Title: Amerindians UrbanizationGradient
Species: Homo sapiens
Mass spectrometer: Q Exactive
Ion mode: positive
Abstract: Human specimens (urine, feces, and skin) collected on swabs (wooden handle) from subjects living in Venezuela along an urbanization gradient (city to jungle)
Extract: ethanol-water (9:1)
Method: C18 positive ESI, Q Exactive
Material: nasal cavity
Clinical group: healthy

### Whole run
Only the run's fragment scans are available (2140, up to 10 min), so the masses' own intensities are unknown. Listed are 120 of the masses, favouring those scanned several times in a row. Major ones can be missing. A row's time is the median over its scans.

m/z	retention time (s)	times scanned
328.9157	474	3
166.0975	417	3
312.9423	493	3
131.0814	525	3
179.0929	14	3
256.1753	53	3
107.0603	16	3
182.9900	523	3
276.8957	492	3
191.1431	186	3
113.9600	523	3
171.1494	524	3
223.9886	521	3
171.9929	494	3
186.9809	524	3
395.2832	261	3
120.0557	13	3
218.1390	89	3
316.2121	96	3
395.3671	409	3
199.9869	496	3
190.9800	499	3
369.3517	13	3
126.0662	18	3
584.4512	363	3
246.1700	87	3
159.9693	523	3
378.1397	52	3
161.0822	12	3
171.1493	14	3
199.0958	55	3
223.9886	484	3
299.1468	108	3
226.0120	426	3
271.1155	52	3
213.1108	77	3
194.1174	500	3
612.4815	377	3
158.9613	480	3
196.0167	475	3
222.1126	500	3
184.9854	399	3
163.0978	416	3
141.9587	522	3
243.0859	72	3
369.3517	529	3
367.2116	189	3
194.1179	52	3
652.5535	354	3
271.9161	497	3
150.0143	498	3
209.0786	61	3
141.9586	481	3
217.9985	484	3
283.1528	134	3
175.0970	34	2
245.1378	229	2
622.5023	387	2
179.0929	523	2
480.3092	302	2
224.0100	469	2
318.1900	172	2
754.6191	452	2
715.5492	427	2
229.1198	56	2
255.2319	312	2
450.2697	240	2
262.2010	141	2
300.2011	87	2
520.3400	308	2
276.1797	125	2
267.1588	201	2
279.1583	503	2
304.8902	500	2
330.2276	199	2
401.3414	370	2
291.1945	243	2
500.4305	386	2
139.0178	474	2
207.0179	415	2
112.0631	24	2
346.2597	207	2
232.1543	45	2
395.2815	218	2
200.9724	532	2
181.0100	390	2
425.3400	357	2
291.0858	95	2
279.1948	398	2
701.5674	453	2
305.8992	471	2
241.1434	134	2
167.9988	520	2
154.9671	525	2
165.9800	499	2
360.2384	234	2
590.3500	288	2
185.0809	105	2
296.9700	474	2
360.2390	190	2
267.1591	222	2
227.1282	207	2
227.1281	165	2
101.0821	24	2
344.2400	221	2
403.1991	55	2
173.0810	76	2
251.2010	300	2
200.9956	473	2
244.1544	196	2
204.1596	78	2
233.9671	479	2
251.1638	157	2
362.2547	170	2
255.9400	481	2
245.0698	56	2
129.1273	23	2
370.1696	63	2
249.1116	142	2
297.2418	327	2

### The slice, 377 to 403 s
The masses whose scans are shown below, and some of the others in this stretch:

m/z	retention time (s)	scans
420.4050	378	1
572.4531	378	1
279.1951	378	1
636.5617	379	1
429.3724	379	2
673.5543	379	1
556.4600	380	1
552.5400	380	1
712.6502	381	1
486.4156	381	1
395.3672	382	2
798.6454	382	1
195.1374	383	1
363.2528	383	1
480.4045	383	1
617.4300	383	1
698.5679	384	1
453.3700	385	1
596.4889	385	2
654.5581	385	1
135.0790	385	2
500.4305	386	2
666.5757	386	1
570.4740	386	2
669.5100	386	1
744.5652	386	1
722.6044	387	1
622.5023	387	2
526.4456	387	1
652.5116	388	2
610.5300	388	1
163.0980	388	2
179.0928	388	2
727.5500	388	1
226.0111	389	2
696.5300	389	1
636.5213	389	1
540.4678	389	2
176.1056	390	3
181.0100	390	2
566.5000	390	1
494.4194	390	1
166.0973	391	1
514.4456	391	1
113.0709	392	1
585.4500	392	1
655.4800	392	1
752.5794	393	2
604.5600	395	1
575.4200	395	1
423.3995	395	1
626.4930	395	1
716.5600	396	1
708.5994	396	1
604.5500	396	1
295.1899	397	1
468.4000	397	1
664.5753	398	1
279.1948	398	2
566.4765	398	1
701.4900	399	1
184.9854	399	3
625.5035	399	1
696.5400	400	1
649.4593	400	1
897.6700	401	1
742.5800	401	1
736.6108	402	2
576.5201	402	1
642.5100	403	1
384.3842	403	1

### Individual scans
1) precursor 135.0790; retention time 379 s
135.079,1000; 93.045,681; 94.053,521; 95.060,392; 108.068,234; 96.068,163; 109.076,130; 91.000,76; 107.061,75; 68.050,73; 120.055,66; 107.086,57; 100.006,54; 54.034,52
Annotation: Precursor loses HCN to 108.068. Fragments with one fitting formula: 120.055 C6H6N3+, 107.086 C8H11+, 107.061 C6H7N2+, 95.060 C5H7N2+, 93.045 C5H5N2+, 68.050 C4H6N+.

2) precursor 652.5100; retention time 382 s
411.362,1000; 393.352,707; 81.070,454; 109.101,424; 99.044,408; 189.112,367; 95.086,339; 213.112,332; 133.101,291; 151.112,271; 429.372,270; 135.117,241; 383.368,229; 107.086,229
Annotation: Fragments with one fitting formula: 151.112 C10H15O+, 135.117 C10H15+, 109.101 C8H13+, 107.086 C8H11+, 99.044 C5H7O2+, 95.086 C7H11+, 81.070 C6H9+. Tentative formulas, best first: C45H66NO2+ 0.33.

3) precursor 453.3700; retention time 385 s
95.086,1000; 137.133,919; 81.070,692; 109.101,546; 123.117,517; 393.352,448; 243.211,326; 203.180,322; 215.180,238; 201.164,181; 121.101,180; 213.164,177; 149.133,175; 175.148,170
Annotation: The ion is C31H49O2+. (p = 1.00).
Annotated peaks:
  81.070 = C6H9+
  95.086 = C7H11+
  109.101 = C8H13+
  123.117 = C9H15+
  137.133 = C10H17+
  149.133 = C11H17+
  175.148 = C13H19+
  201.164 = C15H21+
  203.180 = C15H23+
  213.164 = C16H21+
  215.180 = C16H23+
  243.211 = C18H27+
  393.352 = C29H45+ loss of C2H4O2

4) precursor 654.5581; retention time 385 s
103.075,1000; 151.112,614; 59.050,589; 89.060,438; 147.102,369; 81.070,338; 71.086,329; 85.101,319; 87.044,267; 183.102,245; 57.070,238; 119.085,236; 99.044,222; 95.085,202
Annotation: Fragments with one fitting formula: 151.112 C10H15O+, 147.102 C7H15O3+, 119.085 C9H11+, 103.075 C5H11O2+, 99.044 C5H7O2+, 95.085 C7H11+, 89.060 C4H9O2+, 87.044 C4H7O2+, 85.101 C6H13+, 81.070 C6H9+, 71.086 C5H11+, 59.050 C3H7O+, 57.070 C4H9+. Tentative formulas, best first: C39H77NO4P+ 0.24.

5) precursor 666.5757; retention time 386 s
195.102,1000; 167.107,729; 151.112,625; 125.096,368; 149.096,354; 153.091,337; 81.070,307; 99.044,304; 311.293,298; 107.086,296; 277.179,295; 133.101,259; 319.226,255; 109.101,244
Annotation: Fragments with one fitting formula: 151.112 C10H15O+, 149.096 C10H13O+, 109.101 C8H13+, 107.086 C8H11+, 99.044 C5H7O2+, 81.070 C6H9+.

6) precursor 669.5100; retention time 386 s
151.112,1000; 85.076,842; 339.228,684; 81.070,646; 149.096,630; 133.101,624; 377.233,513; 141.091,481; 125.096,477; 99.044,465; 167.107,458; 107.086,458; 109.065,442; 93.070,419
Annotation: Fragments with one fitting formula: 167.107 C10H15O2+, 151.112 C10H15O+, 149.096 C10H13O+, 109.065 C7H9O+, 107.086 C8H11+, 99.044 C5H7O2+, 93.070 C7H9+, 85.076 C4H9N2+, 81.070 C6H9+.

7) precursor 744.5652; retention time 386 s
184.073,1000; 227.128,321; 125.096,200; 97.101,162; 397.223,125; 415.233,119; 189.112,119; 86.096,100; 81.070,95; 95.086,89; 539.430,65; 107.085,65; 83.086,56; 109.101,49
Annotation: Fragments with one fitting formula: 107.085 C8H11+, 97.101 C7H13+, 95.086 C7H11+, 86.096 C5H12N+, 83.086 C6H11+, 81.070 C6H9+.

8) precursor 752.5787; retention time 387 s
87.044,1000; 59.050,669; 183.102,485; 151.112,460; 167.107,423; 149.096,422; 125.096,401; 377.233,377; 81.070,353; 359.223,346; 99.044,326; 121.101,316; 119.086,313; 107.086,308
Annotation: Fragments with one fitting formula: 151.112 C10H15O+, 119.086 C9H11+, 107.086 C8H11+, 99.044 C5H7O2+, 87.044 C4H7O2+, 81.070 C6H9+, 59.050 C3H7O+. Tentative formulas, best first: C40H83NO9P+ 0.32.

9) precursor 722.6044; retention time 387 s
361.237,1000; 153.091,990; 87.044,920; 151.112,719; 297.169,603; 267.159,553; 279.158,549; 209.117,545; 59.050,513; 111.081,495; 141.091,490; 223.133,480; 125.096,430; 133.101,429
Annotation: Fragments with one fitting formula: 151.112 C10H15O+, 141.091 C8H13O2+, 111.081 C7H11O+, 87.044 C4H7O2+, 59.050 C3H7O+. Tentative formulas, best first: C40H85NO7P+ 0.20; C42H80N3O6+ 0.08.

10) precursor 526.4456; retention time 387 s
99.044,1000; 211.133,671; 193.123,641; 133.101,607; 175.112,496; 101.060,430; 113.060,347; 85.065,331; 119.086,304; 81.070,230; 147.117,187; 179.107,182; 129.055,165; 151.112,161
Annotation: Precursor ion composition C31H60NO5+; no structure assigned.
Annotated peaks:
  81.070 = C6H9+
  85.065 = C5H9O+
  99.044 = C5H7O2+
  101.060 = C5H9O2+
  113.060 = C6H9O2+
  119.086 = C9H11+
  129.055 = C6H9O3+
  147.117 = C11H15+
  151.112 = C10H15O+
  175.112 = C12H15O+
  179.107 = C11H15O2+
  193.123 = C12H17O2+
  211.133 = C12H19O3+

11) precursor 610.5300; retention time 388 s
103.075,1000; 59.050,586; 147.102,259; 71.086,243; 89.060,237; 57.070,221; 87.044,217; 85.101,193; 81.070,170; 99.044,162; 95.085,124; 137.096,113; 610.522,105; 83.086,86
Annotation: Fragments with one fitting formula: 147.102 C7H15O3+, 137.096 C9H13O+, 103.075 C5H11O2+, 99.044 C5H7O2+, 95.085 C7H11+, 89.060 C4H9O2+, 87.044 C4H7O2+, 85.101 C6H13+, 83.086 C6H11+, 81.070 C6H9+, 71.086 C5H11+, 59.050 C3H7O+, 57.070 C4H9+. Tentative formulas, best first: C37H73NO3P+ 0.09.

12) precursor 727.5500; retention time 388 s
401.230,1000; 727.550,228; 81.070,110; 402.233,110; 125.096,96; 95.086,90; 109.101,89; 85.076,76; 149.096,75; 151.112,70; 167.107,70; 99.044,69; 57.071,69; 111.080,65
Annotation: Fragments with one fitting formula: 167.107 C10H15O2+, 151.112 C10H15O+, 149.096 C10H13O+, 111.080 C7H11O+, 109.101 C8H13+, 99.044 C5H7O2+, 95.086 C7H11+, 85.076 C4H9N2+, 81.070 C6H9+, 57.071 C4H9+.

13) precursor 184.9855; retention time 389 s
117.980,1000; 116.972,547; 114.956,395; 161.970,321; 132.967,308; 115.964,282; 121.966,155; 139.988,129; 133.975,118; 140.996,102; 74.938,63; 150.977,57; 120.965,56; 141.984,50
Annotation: Likely inorganic or metal-containing ion. (p = 0.80)

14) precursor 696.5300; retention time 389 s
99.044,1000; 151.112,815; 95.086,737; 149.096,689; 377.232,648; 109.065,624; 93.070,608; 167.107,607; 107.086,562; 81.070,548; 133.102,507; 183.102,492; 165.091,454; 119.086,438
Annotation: Fragments with one fitting formula: 167.107 C10H15O2+, 151.112 C10H15O+, 149.096 C10H13O+, 119.086 C9H11+, 109.065 C7H9O+, 107.086 C8H11+, 99.044 C5H7O2+, 95.086 C7H11+, 93.070 C7H9+, 81.070 C6H9+. Tentative formulas, best first: C40H75NO6P+ 0.17.

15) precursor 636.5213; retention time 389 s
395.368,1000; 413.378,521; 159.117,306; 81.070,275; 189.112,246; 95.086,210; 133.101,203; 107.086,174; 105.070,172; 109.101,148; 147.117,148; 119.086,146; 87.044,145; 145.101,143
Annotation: Ion formula probably C38H70NO6+. (p = 0.81).
Annotated peaks:
  81.070 = C6H9+
  87.044 = C4H7O2+
  95.086 = C7H11+
  105.070 = C8H9+
  107.086 = C8H11+
  109.101 = C8H13+
  119.086 = C9H11+
  145.101 = C11H13+
  147.117 = C11H15+
  159.117 = C12H15+
  189.112 = C9H17O4+
  413.378 = C29H49O+

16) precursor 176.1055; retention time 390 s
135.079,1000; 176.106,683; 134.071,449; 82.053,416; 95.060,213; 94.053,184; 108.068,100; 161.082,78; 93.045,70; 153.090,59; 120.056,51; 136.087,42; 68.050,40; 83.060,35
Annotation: Fragments with one fitting formula: 161.082 C8H9N4+, 134.071 C7H8N3+, 120.056 C6H6N3+.

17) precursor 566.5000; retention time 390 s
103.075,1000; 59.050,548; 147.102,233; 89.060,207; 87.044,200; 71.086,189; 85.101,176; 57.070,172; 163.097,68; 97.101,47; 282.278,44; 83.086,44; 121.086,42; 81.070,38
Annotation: Ion formula probably C31H68NO7+. (p = 0.57).
Structure candidates for C31H64O7 [M+NH4]+, most likely first:
  CCCCCCCCCCCCCCCCCCOCCOCCOCCOCCOCCOCCOC: 0.28
  something else: 0.72
Annotated peaks:
  57.070 = C4H9+
  59.050 = C3H7O+
  71.086 = C5H11+
  83.086 = C6H11+
  85.101 = C6H13+
  87.044 = C4H7O2+
  97.101 = C7H13+
  103.075 = C5H11O2+
  147.102 = C7H15O3+
  163.097 = C7H15O4+
  282.278 = C18H36NO+

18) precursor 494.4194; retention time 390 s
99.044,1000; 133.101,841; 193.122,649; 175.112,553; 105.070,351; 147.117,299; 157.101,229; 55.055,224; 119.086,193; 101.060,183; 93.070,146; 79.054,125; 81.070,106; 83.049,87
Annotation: Ion formula probably C30H56NO4+. (p = 0.88).
Annotated peaks:
  55.055 = C4H7+
  79.054 = C6H7+
  81.070 = C6H9+
  83.049 = C5H7O+
  93.070 = C7H9+
  99.044 = C5H7O2+
  101.060 = C5H9O2+
  105.070 = C8H9+
  119.086 = C9H11+
  147.117 = C11H15+
  157.101 = C12H13+
  175.112 = C12H15O+
  193.122 = C12H17O2+

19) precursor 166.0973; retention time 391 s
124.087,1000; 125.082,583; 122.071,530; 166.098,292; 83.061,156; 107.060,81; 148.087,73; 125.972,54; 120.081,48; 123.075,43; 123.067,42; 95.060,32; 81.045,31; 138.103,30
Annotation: C8H12N3O+; most likely C8H11N3O as [M+H]+. No structure assigned. (p = 0.89).
Structure candidates for C8H11N3O [M+H]+, most likely first:
  N-[(2-methylpyrimidin-4-yl)methyl]acetamide, CC(=O)NCc1ccnc(C)n1: 0.05
  CC(=O)Cc1cnc(C)nc1N (in silico): 0.05
  Cc1ncc(CCC=O)c(N)n1 (in silico): 0.03
  something else: 0.87
Annotated peaks:
  83.061 = C4H7N2+ loss of C4H5NO
  107.060 = C6H7N2+ loss of C2H5NO
  122.071 = C6H8N3+ loss of C2H4O
  124.087 = C6H10N3+ loss of C2H2O
  148.087 = C8H10N3+ loss of H2O
  166.098 = precursor

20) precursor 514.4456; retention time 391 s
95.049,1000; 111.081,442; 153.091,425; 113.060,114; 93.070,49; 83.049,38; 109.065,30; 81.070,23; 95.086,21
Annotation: C30H60NO5+ fits the precursor's mass; [M+NH4]+ of C30H56O5. Structure not assigned.
Annotated peaks:
  93.070 = C7H9+
  95.049 = C6H7O+
  111.081 = C7H11O+
  113.060 = C6H9O2+
  153.091 = C9H13O2+

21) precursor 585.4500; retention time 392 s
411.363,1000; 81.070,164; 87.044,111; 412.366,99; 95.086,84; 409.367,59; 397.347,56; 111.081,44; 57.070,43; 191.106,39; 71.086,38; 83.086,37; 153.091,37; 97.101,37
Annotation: Tentative formulas, best first: C37H61O5+ 0.58. Under C37H61O5+: assigned ions: 411.363 C29H47O+, 409.367 C26H49O3+, 397.347 C28H45O+, 111.081 C7H11O+, 95.086 C7H11+, 87.044 C4H7O2+, 81.070 C6H9+, 57.070 C4H9+.

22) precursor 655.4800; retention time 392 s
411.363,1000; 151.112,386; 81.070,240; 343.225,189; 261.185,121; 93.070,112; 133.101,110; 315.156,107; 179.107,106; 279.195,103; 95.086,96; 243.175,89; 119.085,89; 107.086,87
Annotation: Fragments with one fitting formula: 151.112 C10H15O+, 119.085 C9H11+, 107.086 C8H11+, 95.086 C7H11+, 93.070 C7H9+, 81.070 C6H9+. Tentative formulas, best first: C36H68N2O6P+ 0.10.

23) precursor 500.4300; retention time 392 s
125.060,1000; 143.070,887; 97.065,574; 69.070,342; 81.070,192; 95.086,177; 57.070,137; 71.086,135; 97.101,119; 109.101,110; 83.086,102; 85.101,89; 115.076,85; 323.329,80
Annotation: Ion C29H58NO5+; neutral C29H54O5, RDBE 3; structure open.
Annotated peaks:
  57.070 = C4H9+
  69.070 = C5H9+
  71.086 = C5H11+
  81.070 = C6H9+
  83.086 = C6H11+
  85.101 = C6H13+
  95.086 = C7H11+
  97.065 = C6H9O+
  97.101 = C7H13+
  109.101 = C8H13+
  115.076 = C6H11O2+
  125.060 = C7H9O2+
  143.070 = C7H11O3+

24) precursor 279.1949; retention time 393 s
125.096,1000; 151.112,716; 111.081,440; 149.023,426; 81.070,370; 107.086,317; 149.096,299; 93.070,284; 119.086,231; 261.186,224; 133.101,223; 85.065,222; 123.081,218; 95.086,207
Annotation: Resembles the [M+H-H2O]+ spectrum of FA 18:3;O (m/z 277.2162); the precursor differs by +O -CH2. Ion formula C17H27O3+. The scaffold is a hypothesis.
Annotated peaks:
  81.070 = C6H9+ loss of C11H18O3
  85.065 = C5H9O+ loss of C12H18O2
  93.070 = C7H9+ loss of C10H18O3
  95.086 = C7H11+ loss of C10H16O3
  107.086 = C8H11+ loss of C9H16O3
  111.081 = C7H11O+ loss of C10H16O2
  119.086 = C9H11+ loss of C8H16O3
  149.096 = C10H13O+ loss of C7H14O2
  151.112 = C10H15O+ loss of C7H12O2
  261.186 = C17H25O2+ loss of H2O

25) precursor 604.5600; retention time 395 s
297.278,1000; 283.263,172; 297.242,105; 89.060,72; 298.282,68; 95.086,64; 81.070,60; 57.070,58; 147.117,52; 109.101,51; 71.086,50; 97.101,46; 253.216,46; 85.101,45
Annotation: Fragments with one fitting formula: 147.117 C11H15+, 109.101 C8H13+, 95.086 C7H11+, 89.060 C4H9O2+, 81.070 C6H9+, 57.070 C4H9+.

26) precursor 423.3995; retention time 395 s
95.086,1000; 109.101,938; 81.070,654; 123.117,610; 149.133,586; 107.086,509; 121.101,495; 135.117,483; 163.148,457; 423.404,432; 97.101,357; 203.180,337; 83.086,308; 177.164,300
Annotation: The ion is C31H51+. (p = 0.92).
Annotated peaks:
  81.070 = C6H9+
  83.086 = C6H11+
  95.086 = C7H11+
  97.101 = C7H13+
  107.086 = C8H11+
  109.101 = C8H13+
  123.117 = C9H15+
  135.117 = C10H15+
  149.133 = C11H17+
  163.148 = C12H19+
  177.164 = C13H21+
  203.180 = C15H23+

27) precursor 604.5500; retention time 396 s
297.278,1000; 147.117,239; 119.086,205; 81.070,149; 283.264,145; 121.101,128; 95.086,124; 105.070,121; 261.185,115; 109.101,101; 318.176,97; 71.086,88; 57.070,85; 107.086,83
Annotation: Tentative formulas, best first: C35H74NO6+ 0.65. The first would be C35H70O6 as [M+NH4]+. Under C35H74NO6+: assigned product ions: 297.278 C19H37O2+, 283.264 C18H35O2+, 261.185 C17H25O2+, 147.117 C11H15+, 119.086 C9H11+, 109.101 C8H13+, 107.086 C8H11+, 105.070 C8H9+, 95.086 C7H11+, 81.070 C6H9+, 71.086 C5H11+, 57.070 C4H9+.

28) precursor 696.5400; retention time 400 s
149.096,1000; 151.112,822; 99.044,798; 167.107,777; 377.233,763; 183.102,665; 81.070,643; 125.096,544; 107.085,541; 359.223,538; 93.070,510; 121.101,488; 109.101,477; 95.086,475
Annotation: Tentative formulas, best first: C40H74NO8+ 0.84. The first would be C40H73NO8 as [M+H]+. Under C40H74NO8+: peaks explained: 377.233 C22H33O5+, 359.223 C22H31O4+, 183.102 C10H15O3+, 167.107 C10H15O2+, 151.112 C10H15O+, 149.096 C10H13O+, 109.101 C8H13+, 107.085 C8H11+, 99.044 C5H7O2+, 95.086 C7H11+, 93.070 C7H9+, 81.070 C6H9+.

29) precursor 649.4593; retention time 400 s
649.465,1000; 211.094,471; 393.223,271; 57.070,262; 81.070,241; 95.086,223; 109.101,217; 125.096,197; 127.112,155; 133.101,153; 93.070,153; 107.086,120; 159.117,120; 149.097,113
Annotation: Fragments with one fitting formula: 159.117 C12H15+, 149.097 C10H13O+, 127.112 C8H15O+, 109.101 C8H13+, 107.086 C8H11+, 95.086 C7H11+, 93.070 C7H9+, 81.070 C6H9+, 57.070 C4H9+.

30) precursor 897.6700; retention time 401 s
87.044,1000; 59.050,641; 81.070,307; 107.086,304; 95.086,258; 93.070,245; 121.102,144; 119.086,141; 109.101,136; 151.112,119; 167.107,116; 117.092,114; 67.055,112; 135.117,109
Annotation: Fragments with one fitting formula: 167.107 C10H15O2+, 151.112 C10H15O+, 135.117 C10H15+, 119.086 C9H11+, 117.092 C6H13O2+, 109.101 C8H13+, 107.086 C8H11+, 95.086 C7H11+, 93.070 C7H9+, 87.044 C4H7O2+, 81.070 C6H9+, 67.055 C5H7+, 59.050 C3H7O+.

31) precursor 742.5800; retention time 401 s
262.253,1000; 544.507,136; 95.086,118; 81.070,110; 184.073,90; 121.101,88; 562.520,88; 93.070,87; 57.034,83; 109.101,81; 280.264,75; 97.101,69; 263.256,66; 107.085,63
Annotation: Likely the lipid HexCer 36:2;O3 (C42H79NO9, [M+H]+). (p = 0.83).
Annotated peaks:
  57.034 = C3H5O+
  81.070 = C6H9+
  93.070 = C7H9+
  95.086 = C7H11+
  97.101 = C7H13+
  107.085 = C8H11+
  109.101 = C8H13+
  262.253 = C18H32N+
  280.264 = C18H34NO+
  562.520 = C36H68NO3+ loss of C6H12O6

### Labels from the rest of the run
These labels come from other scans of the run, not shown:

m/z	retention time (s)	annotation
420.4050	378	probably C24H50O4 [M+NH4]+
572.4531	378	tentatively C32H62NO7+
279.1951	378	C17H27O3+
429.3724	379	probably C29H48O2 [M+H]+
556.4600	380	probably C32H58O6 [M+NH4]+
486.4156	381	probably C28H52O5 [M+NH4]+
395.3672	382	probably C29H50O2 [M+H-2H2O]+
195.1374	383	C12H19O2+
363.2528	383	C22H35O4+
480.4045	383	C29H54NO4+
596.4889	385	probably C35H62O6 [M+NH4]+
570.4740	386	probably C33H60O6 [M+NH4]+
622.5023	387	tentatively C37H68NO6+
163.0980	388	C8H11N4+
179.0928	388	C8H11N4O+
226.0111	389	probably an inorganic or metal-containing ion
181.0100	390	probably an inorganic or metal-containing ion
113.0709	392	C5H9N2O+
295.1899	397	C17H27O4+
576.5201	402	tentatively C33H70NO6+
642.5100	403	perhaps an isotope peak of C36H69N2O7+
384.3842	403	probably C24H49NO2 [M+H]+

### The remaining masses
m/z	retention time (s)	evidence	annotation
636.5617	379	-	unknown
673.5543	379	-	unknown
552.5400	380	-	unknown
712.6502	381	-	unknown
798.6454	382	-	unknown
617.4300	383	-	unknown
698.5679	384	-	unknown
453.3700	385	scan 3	C31H49O2+
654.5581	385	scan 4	unknown
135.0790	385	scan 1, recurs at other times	unknown (perhaps background, or a peak's tail)
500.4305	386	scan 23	C29H58NO5+
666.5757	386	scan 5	unknown
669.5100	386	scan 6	unknown
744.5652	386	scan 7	unknown
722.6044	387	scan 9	unknown
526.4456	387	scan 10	C31H60NO5+
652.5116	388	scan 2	unknown
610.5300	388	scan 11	unknown
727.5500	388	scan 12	unknown
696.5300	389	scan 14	unknown
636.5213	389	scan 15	tentatively C38H70NO6+
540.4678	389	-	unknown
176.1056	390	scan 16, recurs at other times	unknown (perhaps background, or a peak's tail)
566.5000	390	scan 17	tentatively C31H68NO7+
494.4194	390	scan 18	tentatively C30H56NO4+
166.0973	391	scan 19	probably C8H11N3O [M+H]+
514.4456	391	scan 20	probably C30H56O5 [M+NH4]+
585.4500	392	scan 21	unknown
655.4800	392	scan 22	unknown
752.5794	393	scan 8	unknown
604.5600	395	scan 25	unknown
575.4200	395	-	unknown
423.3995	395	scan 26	C31H51+
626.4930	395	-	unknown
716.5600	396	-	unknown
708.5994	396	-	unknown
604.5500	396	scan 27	unknown
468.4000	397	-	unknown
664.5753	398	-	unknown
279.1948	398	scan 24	C17H27O3+
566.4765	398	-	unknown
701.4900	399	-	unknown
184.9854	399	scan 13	probably an inorganic or metal-containing ion
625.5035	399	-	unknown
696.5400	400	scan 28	unknown
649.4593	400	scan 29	unknown
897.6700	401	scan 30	unknown
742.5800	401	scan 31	likely HexCer 36:2;O3, C42H79NO9 [M+H]+
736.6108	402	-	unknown